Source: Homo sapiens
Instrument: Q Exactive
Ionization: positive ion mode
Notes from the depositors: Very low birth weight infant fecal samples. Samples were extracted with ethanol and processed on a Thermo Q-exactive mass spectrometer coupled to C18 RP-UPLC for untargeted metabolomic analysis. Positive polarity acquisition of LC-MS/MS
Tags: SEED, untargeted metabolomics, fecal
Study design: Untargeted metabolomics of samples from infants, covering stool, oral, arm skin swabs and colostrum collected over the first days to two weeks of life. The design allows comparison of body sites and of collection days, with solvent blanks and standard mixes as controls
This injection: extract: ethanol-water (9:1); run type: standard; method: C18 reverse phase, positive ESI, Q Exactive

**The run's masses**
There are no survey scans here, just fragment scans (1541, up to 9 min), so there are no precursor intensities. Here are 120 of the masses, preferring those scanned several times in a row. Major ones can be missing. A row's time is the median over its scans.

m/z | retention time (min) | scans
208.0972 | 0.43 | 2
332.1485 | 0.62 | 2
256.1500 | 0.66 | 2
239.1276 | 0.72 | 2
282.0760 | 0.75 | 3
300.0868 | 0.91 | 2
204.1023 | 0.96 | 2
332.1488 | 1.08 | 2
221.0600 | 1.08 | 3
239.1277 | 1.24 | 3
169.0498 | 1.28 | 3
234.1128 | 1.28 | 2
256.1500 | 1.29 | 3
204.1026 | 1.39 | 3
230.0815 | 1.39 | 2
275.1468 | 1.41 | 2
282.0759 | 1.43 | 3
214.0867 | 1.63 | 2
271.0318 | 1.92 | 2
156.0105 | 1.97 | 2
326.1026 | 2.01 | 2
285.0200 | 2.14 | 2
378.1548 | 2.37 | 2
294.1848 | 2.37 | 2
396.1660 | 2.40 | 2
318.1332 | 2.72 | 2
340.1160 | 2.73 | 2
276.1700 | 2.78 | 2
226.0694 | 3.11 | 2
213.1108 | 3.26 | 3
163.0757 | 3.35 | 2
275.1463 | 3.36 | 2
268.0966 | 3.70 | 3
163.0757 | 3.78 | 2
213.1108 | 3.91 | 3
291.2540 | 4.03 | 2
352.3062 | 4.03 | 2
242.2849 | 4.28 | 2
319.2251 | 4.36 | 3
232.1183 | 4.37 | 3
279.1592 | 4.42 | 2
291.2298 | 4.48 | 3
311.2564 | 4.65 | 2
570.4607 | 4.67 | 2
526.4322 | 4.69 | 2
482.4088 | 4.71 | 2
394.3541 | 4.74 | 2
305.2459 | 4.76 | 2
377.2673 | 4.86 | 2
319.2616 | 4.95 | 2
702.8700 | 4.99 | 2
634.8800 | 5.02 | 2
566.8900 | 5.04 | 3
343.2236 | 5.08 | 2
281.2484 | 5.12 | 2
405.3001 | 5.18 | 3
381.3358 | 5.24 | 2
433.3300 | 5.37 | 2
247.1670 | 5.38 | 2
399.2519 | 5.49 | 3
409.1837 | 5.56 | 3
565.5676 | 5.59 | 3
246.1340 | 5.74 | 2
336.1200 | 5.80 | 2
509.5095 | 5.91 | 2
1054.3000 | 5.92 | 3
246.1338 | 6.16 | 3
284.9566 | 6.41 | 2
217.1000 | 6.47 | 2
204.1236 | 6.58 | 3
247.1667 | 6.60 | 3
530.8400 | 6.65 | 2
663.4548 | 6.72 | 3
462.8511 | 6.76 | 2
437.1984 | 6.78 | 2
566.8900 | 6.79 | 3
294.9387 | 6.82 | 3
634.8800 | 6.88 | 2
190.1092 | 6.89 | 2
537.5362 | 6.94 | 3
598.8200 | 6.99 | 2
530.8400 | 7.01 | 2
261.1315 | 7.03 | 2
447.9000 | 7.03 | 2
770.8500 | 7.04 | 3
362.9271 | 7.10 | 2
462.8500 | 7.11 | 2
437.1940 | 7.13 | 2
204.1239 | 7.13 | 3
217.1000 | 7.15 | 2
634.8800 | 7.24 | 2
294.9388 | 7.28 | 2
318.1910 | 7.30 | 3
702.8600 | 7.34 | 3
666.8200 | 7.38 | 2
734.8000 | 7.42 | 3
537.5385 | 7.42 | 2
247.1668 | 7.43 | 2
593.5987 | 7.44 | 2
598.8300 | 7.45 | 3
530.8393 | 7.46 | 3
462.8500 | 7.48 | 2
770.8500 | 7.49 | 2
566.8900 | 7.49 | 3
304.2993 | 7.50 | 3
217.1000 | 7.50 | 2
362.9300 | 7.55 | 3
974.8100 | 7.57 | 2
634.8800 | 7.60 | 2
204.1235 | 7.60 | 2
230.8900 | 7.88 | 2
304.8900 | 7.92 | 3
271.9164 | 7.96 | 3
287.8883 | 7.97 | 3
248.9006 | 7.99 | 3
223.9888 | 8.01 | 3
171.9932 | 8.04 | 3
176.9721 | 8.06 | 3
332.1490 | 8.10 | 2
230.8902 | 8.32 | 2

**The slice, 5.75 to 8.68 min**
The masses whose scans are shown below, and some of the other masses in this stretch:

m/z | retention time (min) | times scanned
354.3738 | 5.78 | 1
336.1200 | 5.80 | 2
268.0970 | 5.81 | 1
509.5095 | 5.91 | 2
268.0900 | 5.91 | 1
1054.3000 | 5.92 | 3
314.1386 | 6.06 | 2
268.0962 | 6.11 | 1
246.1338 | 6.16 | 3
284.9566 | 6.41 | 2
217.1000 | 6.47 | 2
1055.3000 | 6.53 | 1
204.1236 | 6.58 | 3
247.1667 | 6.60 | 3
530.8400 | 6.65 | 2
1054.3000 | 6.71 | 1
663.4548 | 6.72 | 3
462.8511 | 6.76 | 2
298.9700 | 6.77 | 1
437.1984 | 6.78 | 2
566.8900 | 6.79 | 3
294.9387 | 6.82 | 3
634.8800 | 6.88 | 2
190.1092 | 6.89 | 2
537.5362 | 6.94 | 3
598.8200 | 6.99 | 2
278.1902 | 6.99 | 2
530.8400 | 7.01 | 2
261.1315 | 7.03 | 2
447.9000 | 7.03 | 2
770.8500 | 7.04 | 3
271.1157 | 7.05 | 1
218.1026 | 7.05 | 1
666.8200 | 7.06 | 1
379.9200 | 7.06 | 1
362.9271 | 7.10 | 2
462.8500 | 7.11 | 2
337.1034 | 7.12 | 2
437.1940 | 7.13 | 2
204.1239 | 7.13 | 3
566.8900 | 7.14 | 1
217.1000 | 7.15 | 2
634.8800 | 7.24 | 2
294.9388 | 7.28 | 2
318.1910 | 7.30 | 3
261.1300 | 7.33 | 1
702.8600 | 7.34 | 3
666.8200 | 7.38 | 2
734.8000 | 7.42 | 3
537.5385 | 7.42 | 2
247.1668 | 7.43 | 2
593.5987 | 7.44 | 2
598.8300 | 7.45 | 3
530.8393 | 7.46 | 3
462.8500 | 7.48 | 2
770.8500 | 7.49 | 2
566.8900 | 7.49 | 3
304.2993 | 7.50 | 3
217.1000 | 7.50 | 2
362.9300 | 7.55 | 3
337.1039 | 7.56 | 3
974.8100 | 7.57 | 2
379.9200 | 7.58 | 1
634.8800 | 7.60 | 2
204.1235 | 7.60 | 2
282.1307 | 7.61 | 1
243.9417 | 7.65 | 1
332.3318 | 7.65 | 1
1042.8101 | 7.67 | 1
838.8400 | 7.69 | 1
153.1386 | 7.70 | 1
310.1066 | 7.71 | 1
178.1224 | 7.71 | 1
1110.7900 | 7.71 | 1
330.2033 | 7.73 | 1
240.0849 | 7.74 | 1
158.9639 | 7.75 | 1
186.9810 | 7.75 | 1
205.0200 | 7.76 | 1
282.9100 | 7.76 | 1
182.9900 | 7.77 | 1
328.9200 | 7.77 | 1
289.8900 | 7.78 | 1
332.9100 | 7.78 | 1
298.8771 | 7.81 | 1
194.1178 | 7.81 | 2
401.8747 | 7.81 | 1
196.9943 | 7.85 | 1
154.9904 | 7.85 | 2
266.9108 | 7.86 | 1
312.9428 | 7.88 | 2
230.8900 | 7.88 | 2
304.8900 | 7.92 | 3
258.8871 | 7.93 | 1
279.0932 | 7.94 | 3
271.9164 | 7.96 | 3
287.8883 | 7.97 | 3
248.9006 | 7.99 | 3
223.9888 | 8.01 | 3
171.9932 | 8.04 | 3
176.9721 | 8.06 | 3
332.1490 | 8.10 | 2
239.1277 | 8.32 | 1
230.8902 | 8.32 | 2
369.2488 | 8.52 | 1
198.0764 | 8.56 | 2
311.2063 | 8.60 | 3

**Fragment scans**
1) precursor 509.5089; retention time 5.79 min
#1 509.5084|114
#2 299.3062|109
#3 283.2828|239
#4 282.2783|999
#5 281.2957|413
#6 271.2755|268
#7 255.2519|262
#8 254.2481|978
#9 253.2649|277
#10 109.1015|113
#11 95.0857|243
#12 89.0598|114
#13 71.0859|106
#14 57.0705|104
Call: Likely N-[2-(tetradecanoylamino)ethyl]hexadecanamide, CCCCCCCCCCCCCCCC(=O)NCCNC(=O)CCCCCCCCCCCCC or a close isomer (C32H64N2O2, [M+H]+).
Peak formulas, by exact mass: 57.0705 = C4H9+; 71.0859 = C5H11+; 95.0857 = C7H11+; 109.1015 = C8H13+; 253.2649 = C16H33N2+; 254.2481 = C16H32NO+; 271.2755 = C16H35N2O+; 281.2957 = C18H37N2+; 282.2783 = C18H36NO+; 299.3062 = C18H39N2O+; 509.5084 = C32H65N2O2+ (precursor)

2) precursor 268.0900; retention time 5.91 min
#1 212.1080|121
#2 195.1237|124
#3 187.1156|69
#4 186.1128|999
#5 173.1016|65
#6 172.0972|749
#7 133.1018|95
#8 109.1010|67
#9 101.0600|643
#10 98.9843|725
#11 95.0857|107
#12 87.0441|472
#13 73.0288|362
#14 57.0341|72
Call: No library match. No confident formula. By mass alone: 87.0441 C4H7O2+, 73.0288 C3H5O2+, 57.0341 C3H5O+.

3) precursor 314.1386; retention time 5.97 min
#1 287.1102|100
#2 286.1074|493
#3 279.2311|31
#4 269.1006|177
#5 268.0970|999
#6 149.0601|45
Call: Likely Coumarin 314, CCOC(=O)c1cc2cc3c4c(c2oc1=O)CCCN4CCC3 (C18H19NO4, [M+H]+). Likely class: Coumarins and derivatives.
Peak formulas, by exact mass: 149.0601 = C9H9O2+; 268.0970 = C16H14NO3+; 286.1074 = C16H16NO4+
Structure candidates for C18H19NO4 [M+H]+, most likely first: 0.87 Coumarin 314, CCOC(=O)c1cc2cc3c4c(c2oc1=O)CCCN4CCC3; 0.13 none of these

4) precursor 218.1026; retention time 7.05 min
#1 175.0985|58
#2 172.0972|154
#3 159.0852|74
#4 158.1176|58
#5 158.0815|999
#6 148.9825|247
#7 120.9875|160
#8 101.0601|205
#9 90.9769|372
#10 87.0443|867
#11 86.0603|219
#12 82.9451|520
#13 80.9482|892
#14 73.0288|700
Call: Ion C9H16NO5+, likely [M+H]+ of C9H15NO5; structure open.
Peak formulas, by exact mass: 73.0288 = C3H5O2+; 86.0603 = C4H8NO+; 87.0443 = C4H7O2+; 101.0601 = C5H9O2+; 158.0815 = C7H12NO3+; 172.0972 = C8H14NO3+; 175.0985 = C8H15O4+
Structure candidates for C9H15NO5 [M+H]+, most likely first: 0.11 2-[2-acetyloxyethyl(formyl)amino]ethyl acetate, CC(=O)OCCN(C=O)CCOC(C)=O; 0.89 none of these

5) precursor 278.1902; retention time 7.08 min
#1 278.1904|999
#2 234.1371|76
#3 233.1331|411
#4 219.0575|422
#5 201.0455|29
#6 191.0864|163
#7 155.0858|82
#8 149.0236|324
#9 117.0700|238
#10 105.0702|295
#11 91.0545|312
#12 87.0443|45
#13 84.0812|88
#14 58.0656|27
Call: Composition C20H24N+; not identified further. Likely class: Dibenzocycloheptenes.
Peak formulas, by exact mass: 58.0656 = C3H8N+; 84.0812 = C5H10N+; 91.0545 = C7H7+; 105.0702 = C8H9+; 117.0700 = C9H9+; 155.0858 = C12H11+; 191.0864 = C15H11+; 233.1331 = C18H17+; 278.1904 = C20H24N+ (precursor)

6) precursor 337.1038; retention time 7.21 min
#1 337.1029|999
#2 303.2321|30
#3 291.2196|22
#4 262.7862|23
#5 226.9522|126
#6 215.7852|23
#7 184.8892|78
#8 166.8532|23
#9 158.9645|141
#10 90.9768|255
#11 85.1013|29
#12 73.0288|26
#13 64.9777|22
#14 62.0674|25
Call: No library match. No confident formula. By mass alone: 85.1013 C6H13+, 73.0288 C3H5O2+.

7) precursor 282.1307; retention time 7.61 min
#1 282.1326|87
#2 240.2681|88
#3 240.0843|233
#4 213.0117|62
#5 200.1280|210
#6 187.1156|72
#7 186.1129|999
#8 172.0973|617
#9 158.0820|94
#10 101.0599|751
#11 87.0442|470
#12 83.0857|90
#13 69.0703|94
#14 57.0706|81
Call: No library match. No confident formula. Losses from the precursor: C3H6 to 240.0843. By mass alone: 87.0442 C4H7O2+, 83.0857 C6H11+, 69.0703 C5H9+, 57.0706 C4H9+.

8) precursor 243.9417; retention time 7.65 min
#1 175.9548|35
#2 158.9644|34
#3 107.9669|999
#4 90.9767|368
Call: Reads as inorganic or metal-containing ion.

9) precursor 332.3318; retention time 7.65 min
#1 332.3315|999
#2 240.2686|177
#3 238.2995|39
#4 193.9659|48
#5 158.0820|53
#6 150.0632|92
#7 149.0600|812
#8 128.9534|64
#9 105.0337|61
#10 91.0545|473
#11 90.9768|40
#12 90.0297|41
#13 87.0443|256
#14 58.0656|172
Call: Composition C23H42N+; not identified further.

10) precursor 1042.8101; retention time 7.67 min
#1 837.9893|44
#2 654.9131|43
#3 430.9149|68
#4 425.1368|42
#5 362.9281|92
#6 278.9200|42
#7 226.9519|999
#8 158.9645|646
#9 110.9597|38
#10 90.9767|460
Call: Probably not a sample metabolite as such: salt cluster ion, C15H11O26F6Na14+.

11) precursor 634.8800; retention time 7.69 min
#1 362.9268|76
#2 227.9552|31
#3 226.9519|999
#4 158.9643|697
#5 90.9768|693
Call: Reads as salt cluster ion.

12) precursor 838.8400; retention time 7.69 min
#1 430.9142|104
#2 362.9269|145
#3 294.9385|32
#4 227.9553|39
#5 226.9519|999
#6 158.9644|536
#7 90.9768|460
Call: Reads as salt cluster ion. This scan alone may not settle the call.

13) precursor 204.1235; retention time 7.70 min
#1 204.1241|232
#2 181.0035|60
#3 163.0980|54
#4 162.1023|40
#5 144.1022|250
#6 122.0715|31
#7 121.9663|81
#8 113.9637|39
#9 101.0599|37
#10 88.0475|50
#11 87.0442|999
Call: Best ion formula, uncertain: C9H18NO4+.
Peak formulas, by exact mass: 87.0442 = C4H7O2+; 144.1022 = C7H14NO2+; 163.0980 = C7H15O4+; 204.1241 = C9H18NO4+ (precursor)

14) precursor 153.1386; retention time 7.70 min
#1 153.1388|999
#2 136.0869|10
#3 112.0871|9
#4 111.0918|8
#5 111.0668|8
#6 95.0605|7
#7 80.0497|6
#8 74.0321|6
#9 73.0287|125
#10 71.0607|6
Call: Best ion formula, uncertain: C9H17N2+.

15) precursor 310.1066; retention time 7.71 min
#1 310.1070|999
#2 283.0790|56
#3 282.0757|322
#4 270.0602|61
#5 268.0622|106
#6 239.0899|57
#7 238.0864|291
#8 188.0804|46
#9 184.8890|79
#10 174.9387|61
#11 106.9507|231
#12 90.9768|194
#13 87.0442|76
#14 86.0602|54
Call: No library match. No confident formula. Losses from the precursor: C2H4 to 282.0757. By mass alone: 87.0442 C4H7O2+, 86.0602 C4H8NO+.

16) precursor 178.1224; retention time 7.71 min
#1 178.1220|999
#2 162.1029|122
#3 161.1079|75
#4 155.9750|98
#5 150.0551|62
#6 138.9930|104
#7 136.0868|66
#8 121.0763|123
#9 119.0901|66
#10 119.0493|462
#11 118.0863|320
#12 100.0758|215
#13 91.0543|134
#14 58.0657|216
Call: Best ion formula, uncertain: C11H16NO+.
Peak formulas, by exact mass: 58.0657 = C3H8N+; 91.0543 = C7H7+; 100.0758 = C5H10NO+; 119.0493 = C8H7O+; 178.1220 = C11H16NO+ (precursor)

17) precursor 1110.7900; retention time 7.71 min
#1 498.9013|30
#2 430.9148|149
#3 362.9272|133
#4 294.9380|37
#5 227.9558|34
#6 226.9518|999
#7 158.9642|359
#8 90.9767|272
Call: Reads as salt cluster ion.

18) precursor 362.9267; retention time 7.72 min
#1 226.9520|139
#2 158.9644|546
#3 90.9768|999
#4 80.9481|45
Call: Reads as salt cluster ion.

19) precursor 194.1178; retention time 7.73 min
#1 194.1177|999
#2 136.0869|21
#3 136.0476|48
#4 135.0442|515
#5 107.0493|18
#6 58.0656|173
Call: [M]+ of C11H16NO2; a weak lead is (4-carboxyphenyl)methyl-trimethylazanium, C[N+](C)(C)Cc1ccc(C(=O)O)cc1 or something close to it.
Peak formulas, by exact mass: 58.0656 = C3H8N+; 135.0442 = C8H7O2+; 194.1177 = C11H16NO2+ (precursor)
Structure candidates for C11H16NO2 [M]+, most likely first: 0.34 (4-carboxyphenyl)methyl-trimethylazanium, C[N+](C)(C)Cc1ccc(C(=O)O)cc1; 0.06 (3-carboxyphenyl)methyl-trimethylazanium, C[N+](C)(C)Cc1cccc(C(=O)O)c1; 0.60 none of these

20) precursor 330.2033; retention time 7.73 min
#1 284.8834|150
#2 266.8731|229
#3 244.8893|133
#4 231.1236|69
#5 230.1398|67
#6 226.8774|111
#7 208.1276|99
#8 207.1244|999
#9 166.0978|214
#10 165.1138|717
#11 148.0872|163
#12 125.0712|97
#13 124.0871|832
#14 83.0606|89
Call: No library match. Candidate ion formulas, none certain: C15H28N3O5+ 0.10.

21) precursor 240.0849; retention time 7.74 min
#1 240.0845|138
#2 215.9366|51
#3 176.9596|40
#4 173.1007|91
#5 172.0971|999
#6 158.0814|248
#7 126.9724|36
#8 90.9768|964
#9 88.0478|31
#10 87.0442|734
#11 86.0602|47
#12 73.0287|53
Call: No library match. No confident formula. By mass alone: 87.0442 C4H7O2+, 73.0287 C3H5O2+.

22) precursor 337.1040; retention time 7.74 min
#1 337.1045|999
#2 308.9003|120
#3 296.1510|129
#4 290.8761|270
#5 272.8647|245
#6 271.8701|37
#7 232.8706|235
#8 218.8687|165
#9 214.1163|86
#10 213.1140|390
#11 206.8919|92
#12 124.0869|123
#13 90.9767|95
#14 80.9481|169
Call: Composition C18H18NaO5+; not identified further. This ion alone may not settle the call. Some main peaks are unassigned, so the spectrum may be mixed.

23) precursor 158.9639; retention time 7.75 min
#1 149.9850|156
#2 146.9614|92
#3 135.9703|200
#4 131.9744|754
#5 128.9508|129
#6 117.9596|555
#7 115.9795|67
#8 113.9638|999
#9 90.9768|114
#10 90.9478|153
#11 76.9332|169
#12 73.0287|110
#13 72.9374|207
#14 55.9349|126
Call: Reads as salt cluster ion.

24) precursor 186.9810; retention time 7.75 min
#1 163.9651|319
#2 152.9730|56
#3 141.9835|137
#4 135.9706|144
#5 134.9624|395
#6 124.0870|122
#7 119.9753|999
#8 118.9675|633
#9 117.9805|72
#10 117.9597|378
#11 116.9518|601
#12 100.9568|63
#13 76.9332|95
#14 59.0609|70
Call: Reads as inorganic or metal-containing ion.

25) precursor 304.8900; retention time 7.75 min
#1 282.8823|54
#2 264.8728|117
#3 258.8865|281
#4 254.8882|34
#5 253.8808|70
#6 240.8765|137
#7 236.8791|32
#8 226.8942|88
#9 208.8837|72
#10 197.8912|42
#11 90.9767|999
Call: Reads as inorganic or metal-containing ion.

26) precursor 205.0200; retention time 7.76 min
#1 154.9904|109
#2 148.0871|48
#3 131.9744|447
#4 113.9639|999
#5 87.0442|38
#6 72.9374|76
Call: Reads as inorganic or metal-containing ion.

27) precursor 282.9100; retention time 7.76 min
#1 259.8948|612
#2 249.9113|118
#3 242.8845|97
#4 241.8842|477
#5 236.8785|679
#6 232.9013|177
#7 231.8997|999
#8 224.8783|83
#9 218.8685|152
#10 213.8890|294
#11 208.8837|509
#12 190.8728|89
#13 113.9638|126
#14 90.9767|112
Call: Reads as inorganic or metal-containing ion.

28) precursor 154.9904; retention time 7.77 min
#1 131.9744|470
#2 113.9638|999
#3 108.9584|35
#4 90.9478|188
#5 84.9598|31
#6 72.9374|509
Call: Reads as inorganic or metal-containing ion.

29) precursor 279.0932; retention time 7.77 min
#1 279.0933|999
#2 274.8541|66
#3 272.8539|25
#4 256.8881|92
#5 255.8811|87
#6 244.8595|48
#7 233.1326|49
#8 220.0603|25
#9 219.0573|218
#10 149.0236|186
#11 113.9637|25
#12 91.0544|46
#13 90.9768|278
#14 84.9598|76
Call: Best ion formula, uncertain: C18H16OP+. This scan alone may not settle the call.

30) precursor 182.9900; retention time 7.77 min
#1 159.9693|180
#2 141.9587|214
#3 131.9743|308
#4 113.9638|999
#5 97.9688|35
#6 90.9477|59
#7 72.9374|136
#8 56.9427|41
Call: Reads as inorganic or metal-containing ion.

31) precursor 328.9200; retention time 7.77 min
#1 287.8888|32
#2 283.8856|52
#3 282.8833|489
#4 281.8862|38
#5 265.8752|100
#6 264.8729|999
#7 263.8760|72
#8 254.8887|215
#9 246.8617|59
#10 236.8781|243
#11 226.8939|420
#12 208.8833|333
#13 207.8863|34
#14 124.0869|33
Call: Reads as inorganic or metal-containing ion.

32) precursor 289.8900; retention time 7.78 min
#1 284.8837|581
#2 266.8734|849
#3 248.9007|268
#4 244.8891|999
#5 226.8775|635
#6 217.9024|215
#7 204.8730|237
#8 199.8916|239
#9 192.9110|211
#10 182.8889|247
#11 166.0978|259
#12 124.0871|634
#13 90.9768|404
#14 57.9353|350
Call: Reads as inorganic or metal-containing ion.

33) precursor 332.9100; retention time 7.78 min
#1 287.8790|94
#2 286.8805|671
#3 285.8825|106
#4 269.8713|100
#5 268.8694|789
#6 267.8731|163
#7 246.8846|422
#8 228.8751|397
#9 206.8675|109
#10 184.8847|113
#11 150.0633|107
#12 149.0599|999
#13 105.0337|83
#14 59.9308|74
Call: Reads as inorganic or metal-containing ion.

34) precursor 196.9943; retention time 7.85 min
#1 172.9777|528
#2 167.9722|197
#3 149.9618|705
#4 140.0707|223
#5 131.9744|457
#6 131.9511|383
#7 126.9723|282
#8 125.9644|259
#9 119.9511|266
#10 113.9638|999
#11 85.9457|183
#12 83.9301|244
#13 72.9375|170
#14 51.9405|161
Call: Reads as inorganic or metal-containing ion.

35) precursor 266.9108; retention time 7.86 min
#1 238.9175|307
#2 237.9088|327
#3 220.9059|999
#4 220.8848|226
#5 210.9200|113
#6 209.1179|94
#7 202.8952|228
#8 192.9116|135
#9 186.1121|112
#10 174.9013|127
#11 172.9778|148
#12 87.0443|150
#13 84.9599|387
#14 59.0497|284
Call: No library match. No confident formula. Losses from the precursor: CO to 238.9175, CH2O2 to 220.9059, CH2O2 + H2O to 202.8952, C2H2O3 to 192.9116. By mass alone: 59.0497 C3H7O+.

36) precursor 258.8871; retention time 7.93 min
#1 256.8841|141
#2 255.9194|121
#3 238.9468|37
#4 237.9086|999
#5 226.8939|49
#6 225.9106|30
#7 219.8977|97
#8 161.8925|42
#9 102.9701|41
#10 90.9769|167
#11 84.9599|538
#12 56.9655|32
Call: Reads as inorganic or metal-containing ion.

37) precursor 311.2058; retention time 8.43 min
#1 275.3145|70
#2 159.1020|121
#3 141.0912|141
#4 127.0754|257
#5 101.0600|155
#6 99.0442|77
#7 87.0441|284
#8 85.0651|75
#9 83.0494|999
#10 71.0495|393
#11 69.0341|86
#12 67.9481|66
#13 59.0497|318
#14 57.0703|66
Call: Best ion formula, uncertain: C14H31O7+.
Peak formulas, by exact mass: 57.0703 = C4H9+; 59.0497 = C3H7O+; 69.0341 = C4H5O+; 71.0495 = C4H7O+; 83.0494 = C5H7O+; 85.0651 = C5H9O+; 87.0441 = C4H7O2+; 99.0442 = C5H7O2+; 101.0600 = C5H9O2+; 127.0754 = C7H11O2+; 141.0912 = C8H13O2+; 159.1020 = C8H15O3+
Structure candidates for C14H30O7 [M+H]+, most likely first: 0.16 CC(O)COCC(CO)(COCC(C)O)COCC(C)O; 0.84 none of these

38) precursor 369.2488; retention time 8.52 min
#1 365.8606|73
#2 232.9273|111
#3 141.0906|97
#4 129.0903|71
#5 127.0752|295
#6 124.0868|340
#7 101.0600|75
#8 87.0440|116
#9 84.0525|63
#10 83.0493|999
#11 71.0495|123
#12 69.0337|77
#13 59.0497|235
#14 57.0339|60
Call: Best ion formula, uncertain: C17H37O8+.
Peak formulas, by exact mass: 57.0339 = C3H5O+; 59.0497 = C3H7O+; 69.0337 = C4H5O+; 71.0495 = C4H7O+; 83.0493 = C5H7O+; 87.0440 = C4H7O2+; 101.0600 = C5H9O2+; 127.0752 = C7H11O2+; 129.0903 = C7H13O2+; 141.0906 = C8H13O2+
Structure candidates for C17H36O8 [M+H]+, most likely first: 0.13 OCCCOCC(COCCCO)(COCCCO)COCCCO; 0.13 pentaerythritol propoxylate (5/4 PO/OH), CC(O)COCC(COCC(C)O)(COCC(C)O)COCC(C)O; 0.74 none of these

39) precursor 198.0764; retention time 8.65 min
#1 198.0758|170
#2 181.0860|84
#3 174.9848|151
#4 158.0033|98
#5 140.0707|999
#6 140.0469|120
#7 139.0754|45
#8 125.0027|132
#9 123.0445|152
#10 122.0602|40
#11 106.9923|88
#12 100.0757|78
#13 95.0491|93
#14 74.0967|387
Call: Ion C9H12NO4+, likely [M+H]+ of C9H11NO4; structure open.
Peak formulas, by exact mass: 95.0491 = C6H7O+; 100.0757 = C5H10NO+; 122.0602 = C7H8NO+; 123.0445 = C7H7O2+; 139.0754 = C8H11O2+; 140.0707 = C7H10NO2+; 198.0758 = C9H12NO4+ (precursor)

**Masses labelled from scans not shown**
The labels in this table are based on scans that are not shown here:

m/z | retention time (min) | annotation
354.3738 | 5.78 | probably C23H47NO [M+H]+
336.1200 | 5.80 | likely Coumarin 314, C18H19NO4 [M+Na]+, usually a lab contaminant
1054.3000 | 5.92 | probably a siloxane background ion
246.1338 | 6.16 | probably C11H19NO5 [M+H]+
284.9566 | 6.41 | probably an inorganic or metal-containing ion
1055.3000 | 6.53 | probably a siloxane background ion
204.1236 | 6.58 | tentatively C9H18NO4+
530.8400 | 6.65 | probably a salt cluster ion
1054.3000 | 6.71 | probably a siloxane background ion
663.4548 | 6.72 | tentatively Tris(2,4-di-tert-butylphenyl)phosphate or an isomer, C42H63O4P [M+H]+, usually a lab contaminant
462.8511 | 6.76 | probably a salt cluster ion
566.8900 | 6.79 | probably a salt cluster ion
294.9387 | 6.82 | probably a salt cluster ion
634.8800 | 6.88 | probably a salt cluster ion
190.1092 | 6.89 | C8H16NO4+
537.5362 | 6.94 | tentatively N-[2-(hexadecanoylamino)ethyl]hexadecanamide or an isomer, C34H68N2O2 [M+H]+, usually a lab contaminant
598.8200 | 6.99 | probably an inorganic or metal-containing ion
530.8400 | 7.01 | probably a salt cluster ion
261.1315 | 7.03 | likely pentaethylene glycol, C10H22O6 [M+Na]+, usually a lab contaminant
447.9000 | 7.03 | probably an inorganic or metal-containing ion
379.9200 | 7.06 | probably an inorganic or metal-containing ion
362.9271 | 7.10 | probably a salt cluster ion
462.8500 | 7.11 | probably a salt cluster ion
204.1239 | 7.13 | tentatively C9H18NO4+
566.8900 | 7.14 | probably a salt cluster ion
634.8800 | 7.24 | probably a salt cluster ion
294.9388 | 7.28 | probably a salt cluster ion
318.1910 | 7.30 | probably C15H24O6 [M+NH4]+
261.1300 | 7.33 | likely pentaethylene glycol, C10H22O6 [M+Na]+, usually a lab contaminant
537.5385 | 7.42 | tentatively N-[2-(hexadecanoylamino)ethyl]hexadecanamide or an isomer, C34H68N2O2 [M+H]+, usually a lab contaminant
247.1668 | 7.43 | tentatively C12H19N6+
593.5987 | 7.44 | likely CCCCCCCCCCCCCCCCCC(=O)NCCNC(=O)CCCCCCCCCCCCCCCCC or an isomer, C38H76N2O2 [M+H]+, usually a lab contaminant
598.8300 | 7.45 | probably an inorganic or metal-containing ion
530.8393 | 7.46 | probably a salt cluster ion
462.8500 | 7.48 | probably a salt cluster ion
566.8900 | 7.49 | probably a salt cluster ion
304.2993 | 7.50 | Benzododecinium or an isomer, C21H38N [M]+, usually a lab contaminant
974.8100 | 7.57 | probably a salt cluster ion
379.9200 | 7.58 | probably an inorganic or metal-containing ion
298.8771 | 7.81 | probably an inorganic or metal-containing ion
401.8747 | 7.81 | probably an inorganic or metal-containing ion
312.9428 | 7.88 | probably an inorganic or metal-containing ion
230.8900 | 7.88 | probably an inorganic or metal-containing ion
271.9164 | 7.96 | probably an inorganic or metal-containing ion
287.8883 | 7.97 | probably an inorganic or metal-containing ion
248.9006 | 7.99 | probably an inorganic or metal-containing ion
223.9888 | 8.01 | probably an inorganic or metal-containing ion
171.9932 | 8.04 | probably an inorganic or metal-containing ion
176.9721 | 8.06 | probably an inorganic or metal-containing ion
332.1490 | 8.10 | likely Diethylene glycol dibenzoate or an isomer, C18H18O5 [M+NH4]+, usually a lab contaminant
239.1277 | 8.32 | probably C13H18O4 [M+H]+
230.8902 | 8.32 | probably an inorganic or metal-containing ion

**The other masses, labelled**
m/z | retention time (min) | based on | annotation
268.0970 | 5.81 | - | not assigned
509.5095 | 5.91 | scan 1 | likely N-[2-(tetradecanoylamino)ethyl]hexadecanamide or an isomer, C32H64N2O2 [M+H]+, usually a lab contaminant
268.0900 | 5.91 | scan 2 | not assigned
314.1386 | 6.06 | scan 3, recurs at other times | likely Coumarin 314, C18H19NO4 [M+H]+, usually a lab contaminant (perhaps background, or a peak's tail)
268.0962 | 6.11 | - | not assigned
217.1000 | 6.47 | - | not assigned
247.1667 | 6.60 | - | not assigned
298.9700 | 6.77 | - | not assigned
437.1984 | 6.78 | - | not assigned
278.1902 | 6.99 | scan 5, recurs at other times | C20H24N+ (perhaps background, or a peak's tail)
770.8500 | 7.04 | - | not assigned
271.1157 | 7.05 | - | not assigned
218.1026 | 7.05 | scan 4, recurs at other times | probably C9H15NO5 [M+H]+ (perhaps background, or a peak's tail)
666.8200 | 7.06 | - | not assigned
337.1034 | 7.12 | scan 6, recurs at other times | not assigned (perhaps background, or a peak's tail)
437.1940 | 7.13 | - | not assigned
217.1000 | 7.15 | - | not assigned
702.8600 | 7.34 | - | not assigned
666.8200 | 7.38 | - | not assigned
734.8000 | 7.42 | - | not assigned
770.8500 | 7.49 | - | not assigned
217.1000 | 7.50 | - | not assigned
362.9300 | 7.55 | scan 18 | probably a salt cluster ion
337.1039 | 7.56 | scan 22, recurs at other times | probably C18H18NaO5+ (the spectrum may be mixed) (perhaps background, or a peak's tail)
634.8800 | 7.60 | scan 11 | probably a salt cluster ion
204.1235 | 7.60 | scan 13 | tentatively C9H18NO4+
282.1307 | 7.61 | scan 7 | not assigned
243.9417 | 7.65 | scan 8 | probably an inorganic or metal-containing ion
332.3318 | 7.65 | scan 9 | probably C23H42N+
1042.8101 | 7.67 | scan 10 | probably a salt cluster ion
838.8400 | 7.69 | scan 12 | probably a salt cluster ion
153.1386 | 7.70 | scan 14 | tentatively C9H17N2+
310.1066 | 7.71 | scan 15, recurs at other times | not assigned (perhaps background, or a peak's tail)
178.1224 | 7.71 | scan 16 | tentatively C11H16NO+
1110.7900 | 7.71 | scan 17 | probably a salt cluster ion
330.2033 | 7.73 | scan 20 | not assigned
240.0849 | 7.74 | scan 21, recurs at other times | not assigned (perhaps background, or a peak's tail)
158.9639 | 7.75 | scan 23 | probably a salt cluster ion
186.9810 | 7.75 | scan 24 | probably an inorganic or metal-containing ion
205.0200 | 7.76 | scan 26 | probably an inorganic or metal-containing ion
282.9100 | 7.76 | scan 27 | probably an inorganic or metal-containing ion
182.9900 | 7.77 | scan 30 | probably an inorganic or metal-containing ion
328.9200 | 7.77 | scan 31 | probably an inorganic or metal-containing ion
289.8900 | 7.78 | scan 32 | probably an inorganic or metal-containing ion
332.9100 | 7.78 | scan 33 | probably an inorganic or metal-containing ion
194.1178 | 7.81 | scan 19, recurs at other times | tentatively (4-carboxyphenyl)methyl-trimethylazanium or an isomer, C11H16NO2 [M]+, usually a lab contaminant (perhaps background, or a peak's tail)
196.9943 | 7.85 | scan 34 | probably an inorganic or metal-containing ion
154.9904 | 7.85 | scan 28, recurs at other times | probably an inorganic or metal-containing ion (perhaps background, or a peak's tail)
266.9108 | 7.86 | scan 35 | not assigned
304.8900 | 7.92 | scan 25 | probably an inorganic or metal-containing ion
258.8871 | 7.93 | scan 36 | probably an inorganic or metal-containing ion
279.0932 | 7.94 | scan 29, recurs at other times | tentatively C18H16OP+ (perhaps background, or a peak's tail)
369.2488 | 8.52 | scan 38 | tentatively C17H37O8+
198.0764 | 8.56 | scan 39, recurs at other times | probably C9H11NO4 [M+H]+ (perhaps background, or a peak's tail)
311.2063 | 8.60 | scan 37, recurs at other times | tentatively C14H31O7+ (perhaps background, or a peak's tail)